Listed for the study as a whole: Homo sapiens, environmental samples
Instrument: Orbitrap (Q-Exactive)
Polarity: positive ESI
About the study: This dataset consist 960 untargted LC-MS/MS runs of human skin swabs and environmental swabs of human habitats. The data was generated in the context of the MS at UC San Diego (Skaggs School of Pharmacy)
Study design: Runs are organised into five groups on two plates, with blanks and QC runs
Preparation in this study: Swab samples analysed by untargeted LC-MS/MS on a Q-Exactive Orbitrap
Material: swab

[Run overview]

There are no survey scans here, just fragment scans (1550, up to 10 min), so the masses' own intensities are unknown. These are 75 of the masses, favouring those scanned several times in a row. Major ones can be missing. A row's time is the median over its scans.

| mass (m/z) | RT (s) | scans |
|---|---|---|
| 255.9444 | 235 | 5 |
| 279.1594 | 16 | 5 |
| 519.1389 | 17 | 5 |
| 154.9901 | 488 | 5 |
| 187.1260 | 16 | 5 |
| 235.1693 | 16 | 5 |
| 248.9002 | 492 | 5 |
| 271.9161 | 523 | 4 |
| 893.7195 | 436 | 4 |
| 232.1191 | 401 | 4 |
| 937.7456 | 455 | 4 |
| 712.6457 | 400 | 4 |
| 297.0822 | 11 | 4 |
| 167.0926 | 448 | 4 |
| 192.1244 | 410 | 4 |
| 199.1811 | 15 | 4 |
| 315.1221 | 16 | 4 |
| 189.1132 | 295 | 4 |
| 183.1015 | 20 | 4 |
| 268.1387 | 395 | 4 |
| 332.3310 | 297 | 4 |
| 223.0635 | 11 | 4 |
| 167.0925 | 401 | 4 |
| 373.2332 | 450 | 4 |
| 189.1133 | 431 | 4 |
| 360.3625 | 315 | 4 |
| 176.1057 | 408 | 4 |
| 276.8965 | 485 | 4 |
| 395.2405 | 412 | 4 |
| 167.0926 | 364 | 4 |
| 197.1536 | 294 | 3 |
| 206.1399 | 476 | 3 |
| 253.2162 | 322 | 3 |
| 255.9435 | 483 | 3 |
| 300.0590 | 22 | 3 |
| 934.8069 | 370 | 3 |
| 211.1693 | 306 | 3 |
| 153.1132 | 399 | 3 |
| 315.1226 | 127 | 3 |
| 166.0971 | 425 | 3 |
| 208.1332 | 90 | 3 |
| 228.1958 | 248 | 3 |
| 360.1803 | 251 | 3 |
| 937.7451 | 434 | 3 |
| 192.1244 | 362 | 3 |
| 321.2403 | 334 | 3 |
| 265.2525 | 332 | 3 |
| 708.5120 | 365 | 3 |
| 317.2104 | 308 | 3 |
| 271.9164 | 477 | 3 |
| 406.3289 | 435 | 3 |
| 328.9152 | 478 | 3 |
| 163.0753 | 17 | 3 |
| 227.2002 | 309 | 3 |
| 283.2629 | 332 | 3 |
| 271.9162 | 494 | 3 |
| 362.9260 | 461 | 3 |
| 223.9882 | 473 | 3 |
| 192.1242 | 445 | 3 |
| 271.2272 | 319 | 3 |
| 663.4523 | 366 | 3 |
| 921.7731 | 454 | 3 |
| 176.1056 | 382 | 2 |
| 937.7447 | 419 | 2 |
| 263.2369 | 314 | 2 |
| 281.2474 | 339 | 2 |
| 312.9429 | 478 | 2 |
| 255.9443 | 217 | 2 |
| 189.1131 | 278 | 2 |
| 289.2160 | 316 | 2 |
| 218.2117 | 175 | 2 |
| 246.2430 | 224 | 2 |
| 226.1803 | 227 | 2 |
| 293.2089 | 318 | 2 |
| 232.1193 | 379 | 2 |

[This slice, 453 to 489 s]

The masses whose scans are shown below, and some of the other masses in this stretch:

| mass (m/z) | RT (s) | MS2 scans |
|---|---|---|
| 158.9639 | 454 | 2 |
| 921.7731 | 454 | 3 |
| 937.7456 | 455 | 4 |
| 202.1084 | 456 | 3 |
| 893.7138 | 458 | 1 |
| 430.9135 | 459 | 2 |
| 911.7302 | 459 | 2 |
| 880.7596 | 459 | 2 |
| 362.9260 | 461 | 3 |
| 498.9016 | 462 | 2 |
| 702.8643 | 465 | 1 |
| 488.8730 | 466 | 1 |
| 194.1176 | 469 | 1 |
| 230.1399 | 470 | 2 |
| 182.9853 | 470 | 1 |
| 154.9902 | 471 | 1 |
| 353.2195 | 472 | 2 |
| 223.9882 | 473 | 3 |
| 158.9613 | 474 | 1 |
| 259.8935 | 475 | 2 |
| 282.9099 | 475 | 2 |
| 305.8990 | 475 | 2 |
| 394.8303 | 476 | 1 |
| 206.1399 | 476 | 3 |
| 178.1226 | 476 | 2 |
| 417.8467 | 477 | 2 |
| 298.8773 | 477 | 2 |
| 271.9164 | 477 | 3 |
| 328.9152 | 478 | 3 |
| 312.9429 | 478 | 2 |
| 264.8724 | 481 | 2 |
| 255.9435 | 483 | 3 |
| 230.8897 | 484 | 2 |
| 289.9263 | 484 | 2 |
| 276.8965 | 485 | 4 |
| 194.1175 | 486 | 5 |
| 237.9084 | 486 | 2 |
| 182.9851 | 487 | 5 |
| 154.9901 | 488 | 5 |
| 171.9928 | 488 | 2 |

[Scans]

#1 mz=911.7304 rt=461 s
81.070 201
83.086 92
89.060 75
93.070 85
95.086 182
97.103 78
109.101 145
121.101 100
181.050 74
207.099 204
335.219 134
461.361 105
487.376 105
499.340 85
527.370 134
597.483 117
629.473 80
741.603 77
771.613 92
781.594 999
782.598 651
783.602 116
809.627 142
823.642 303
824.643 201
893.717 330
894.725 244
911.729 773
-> Tentative composition C55H100NaO8+.
Peaks:
  81.070 = C6H9+
  83.086 = C6H11+
  93.070 = C7H9+
  95.086 = C7H11+
  109.101 = C8H13+
  121.101 = C9H13+
  181.050 = C9H9O4+
  207.099 = C10H16NaO3+
  335.219 = C18H32NaO4+
  461.361 = C27H50NaO4+
  487.376 = C29H52NaO4+
  527.370 = C31H52NaO5+
  781.594 = C47H82NaO7+
  809.627 = C49H86NaO7+
  823.642 = C50H88NaO7+
  911.729 = C55H100NaO8+ precursor

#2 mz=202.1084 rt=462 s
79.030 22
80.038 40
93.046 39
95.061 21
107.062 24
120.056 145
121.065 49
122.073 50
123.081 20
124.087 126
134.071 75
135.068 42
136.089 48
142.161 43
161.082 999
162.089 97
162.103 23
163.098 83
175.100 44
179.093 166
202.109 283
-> Tentative composition C10H12N5+. A better scan would help confirm this. Confidence 0.84.
Peaks:
  120.056 = C6H6N3+
  124.087 = C6H10N3+
  134.071 = C7H8N3+
  161.082 = C8H9N4+
  163.098 = C8H11N4+
  202.109 = C10H12N5+ precursor

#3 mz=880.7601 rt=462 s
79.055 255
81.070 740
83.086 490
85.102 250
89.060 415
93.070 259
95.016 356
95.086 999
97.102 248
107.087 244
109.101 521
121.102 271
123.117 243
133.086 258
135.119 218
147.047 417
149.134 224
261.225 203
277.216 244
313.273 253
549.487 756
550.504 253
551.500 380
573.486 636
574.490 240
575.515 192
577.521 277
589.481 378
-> Likely formula C53H98O8 ([M+NH4]+, ion C53H102NO8+). Confidence 0.84.
Peaks:
  79.055 = C6H7+
  81.070 = C6H9+
  83.086 = C6H11+
  85.102 = C6H13+
  93.070 = C7H9+
  95.086 = C7H11+
  97.102 = C7H13+
  109.101 = C8H13+
  121.102 = C9H13+
  123.117 = C9H15+
  277.216 = C18H29O2+
  313.273 = C19H37O3+
  549.487 = C35H65O4+
  577.521 = C37H69O4+

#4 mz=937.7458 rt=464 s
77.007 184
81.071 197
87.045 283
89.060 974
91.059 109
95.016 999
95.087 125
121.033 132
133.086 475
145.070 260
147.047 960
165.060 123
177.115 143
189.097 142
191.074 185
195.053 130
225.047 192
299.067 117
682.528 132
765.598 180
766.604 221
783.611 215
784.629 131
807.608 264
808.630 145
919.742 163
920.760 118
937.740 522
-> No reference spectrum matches. No confident formula. By mass alone: 89.060 C4H9O2+, 87.045 C4H7O2+. Often a marker: 89.060 (polyethylene glycol unit); isomers are possible.

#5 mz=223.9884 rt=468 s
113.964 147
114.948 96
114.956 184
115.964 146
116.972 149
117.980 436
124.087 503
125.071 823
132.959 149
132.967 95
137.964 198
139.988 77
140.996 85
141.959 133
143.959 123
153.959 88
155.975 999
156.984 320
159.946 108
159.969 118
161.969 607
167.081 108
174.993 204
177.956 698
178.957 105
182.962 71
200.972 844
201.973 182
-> Reads as inorganic or metal-containing ion. Confidence 0.80.

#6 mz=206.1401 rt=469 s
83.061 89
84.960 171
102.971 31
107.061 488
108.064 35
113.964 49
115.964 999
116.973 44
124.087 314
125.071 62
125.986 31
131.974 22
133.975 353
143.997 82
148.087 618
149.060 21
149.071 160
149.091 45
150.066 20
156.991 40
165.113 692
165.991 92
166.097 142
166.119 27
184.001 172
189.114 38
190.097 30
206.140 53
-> Ion formula C10H16N5+; adduct and structure open. Confidence 0.90.
Peaks:
  83.061 = C4H7N2+
  107.061 = C6H7N2+
  124.087 = C6H10N3+
  148.087 = C8H10N3+
  165.113 = C8H13N4+
  206.140 = C10H16N5+ precursor

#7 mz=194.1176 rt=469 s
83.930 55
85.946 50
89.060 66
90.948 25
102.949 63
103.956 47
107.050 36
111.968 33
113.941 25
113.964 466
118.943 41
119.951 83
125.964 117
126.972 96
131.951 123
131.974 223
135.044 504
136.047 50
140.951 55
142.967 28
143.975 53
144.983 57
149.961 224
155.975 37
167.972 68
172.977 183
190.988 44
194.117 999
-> Tentative composition C11H16NO2+.

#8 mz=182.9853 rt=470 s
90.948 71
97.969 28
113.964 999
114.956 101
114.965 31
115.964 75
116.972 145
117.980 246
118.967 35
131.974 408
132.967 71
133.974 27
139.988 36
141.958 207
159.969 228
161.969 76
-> Reads as inorganic or metal-containing ion. Confidence 0.80.

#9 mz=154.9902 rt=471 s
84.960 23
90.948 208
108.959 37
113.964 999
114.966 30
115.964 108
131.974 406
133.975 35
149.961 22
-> Reads as inorganic or metal-containing ion. Confidence 0.80.

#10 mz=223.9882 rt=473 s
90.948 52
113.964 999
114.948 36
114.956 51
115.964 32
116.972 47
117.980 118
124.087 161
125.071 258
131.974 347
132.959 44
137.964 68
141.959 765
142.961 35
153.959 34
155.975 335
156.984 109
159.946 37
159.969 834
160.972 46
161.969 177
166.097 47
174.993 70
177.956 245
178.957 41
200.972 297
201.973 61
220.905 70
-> Reads as inorganic or metal-containing ion. Confidence 0.80.

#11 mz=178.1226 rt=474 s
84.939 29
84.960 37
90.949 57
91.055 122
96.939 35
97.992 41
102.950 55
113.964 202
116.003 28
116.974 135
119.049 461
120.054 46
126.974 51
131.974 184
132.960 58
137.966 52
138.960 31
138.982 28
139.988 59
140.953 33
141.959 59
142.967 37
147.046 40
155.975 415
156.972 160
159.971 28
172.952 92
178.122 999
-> Tentative composition C11H16NO+.

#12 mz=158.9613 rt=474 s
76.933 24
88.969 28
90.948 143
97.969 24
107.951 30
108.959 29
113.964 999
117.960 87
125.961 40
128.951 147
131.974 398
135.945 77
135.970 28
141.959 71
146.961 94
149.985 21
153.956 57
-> Reads as inorganic or metal-containing ion. Confidence 0.80.

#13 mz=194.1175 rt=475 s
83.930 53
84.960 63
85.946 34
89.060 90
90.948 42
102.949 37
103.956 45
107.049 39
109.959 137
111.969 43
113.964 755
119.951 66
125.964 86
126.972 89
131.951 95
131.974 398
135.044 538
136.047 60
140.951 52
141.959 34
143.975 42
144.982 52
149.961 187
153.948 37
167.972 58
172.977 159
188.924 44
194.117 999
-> Tentative composition C11H16NO2+. Much of the strong signal is not assigned to this ion.

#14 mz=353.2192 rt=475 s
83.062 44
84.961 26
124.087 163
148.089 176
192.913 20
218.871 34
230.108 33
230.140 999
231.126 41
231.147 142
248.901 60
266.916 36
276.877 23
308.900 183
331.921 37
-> Reads as magnesium adduct ion (MgC13H35N3O4S+). Confidence 0.71.

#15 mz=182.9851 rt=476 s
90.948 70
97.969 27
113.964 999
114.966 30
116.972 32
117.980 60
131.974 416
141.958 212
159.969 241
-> Reads as inorganic or metal-containing ion. Confidence 0.80.

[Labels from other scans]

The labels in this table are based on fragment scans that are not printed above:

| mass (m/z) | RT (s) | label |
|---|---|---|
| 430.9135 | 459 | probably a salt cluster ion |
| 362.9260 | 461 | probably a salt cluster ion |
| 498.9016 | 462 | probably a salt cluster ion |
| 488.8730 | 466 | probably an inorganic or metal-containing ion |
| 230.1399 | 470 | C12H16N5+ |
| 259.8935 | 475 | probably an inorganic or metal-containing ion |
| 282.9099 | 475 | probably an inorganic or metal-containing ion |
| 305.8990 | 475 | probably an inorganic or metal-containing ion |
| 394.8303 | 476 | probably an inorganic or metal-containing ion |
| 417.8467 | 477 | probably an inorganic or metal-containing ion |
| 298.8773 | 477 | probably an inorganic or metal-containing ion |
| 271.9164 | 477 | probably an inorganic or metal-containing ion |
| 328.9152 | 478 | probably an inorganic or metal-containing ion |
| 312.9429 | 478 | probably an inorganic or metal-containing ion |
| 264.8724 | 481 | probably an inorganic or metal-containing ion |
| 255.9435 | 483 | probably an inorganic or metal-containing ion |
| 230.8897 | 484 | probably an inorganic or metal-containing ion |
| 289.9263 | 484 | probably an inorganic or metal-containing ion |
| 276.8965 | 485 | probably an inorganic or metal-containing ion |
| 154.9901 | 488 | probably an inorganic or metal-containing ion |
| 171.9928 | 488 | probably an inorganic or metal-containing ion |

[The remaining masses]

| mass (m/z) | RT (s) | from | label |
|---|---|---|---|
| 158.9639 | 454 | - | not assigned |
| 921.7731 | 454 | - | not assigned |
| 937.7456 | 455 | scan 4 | not assigned |
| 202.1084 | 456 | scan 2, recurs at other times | tentatively C10H12N5+ (perhaps background, or a peak's tail) |
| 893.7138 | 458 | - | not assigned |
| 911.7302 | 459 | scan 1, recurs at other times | tentatively C55H100NaO8+ (perhaps background, or a peak's tail) |
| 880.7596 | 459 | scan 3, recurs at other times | probably C53H98O8 [M+NH4]+ (perhaps background, or a peak's tail) |
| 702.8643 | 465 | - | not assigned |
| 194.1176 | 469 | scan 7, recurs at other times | tentatively C11H16NO2+ (perhaps background, or a peak's tail) |
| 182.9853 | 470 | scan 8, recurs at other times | probably an inorganic or metal-containing ion (perhaps background, or a peak's tail) |
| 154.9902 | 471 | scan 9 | probably an inorganic or metal-containing ion |
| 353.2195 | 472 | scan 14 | probably a magnesium adduct ion |
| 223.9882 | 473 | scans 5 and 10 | probably an inorganic or metal-containing ion |
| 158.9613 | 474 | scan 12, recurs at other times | probably an inorganic or metal-containing ion (perhaps background, or a peak's tail) |
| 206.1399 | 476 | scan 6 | C10H16N5+ |
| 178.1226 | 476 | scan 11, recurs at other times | tentatively C11H16NO+ (perhaps background, or a peak's tail) |
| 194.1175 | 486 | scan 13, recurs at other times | tentatively C11H16NO2+ (the spectrum may be mixed) (perhaps background, or a peak's tail) |
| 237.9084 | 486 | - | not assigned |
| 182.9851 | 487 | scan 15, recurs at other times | probably an inorganic or metal-containing ion (perhaps background, or a peak's tail) |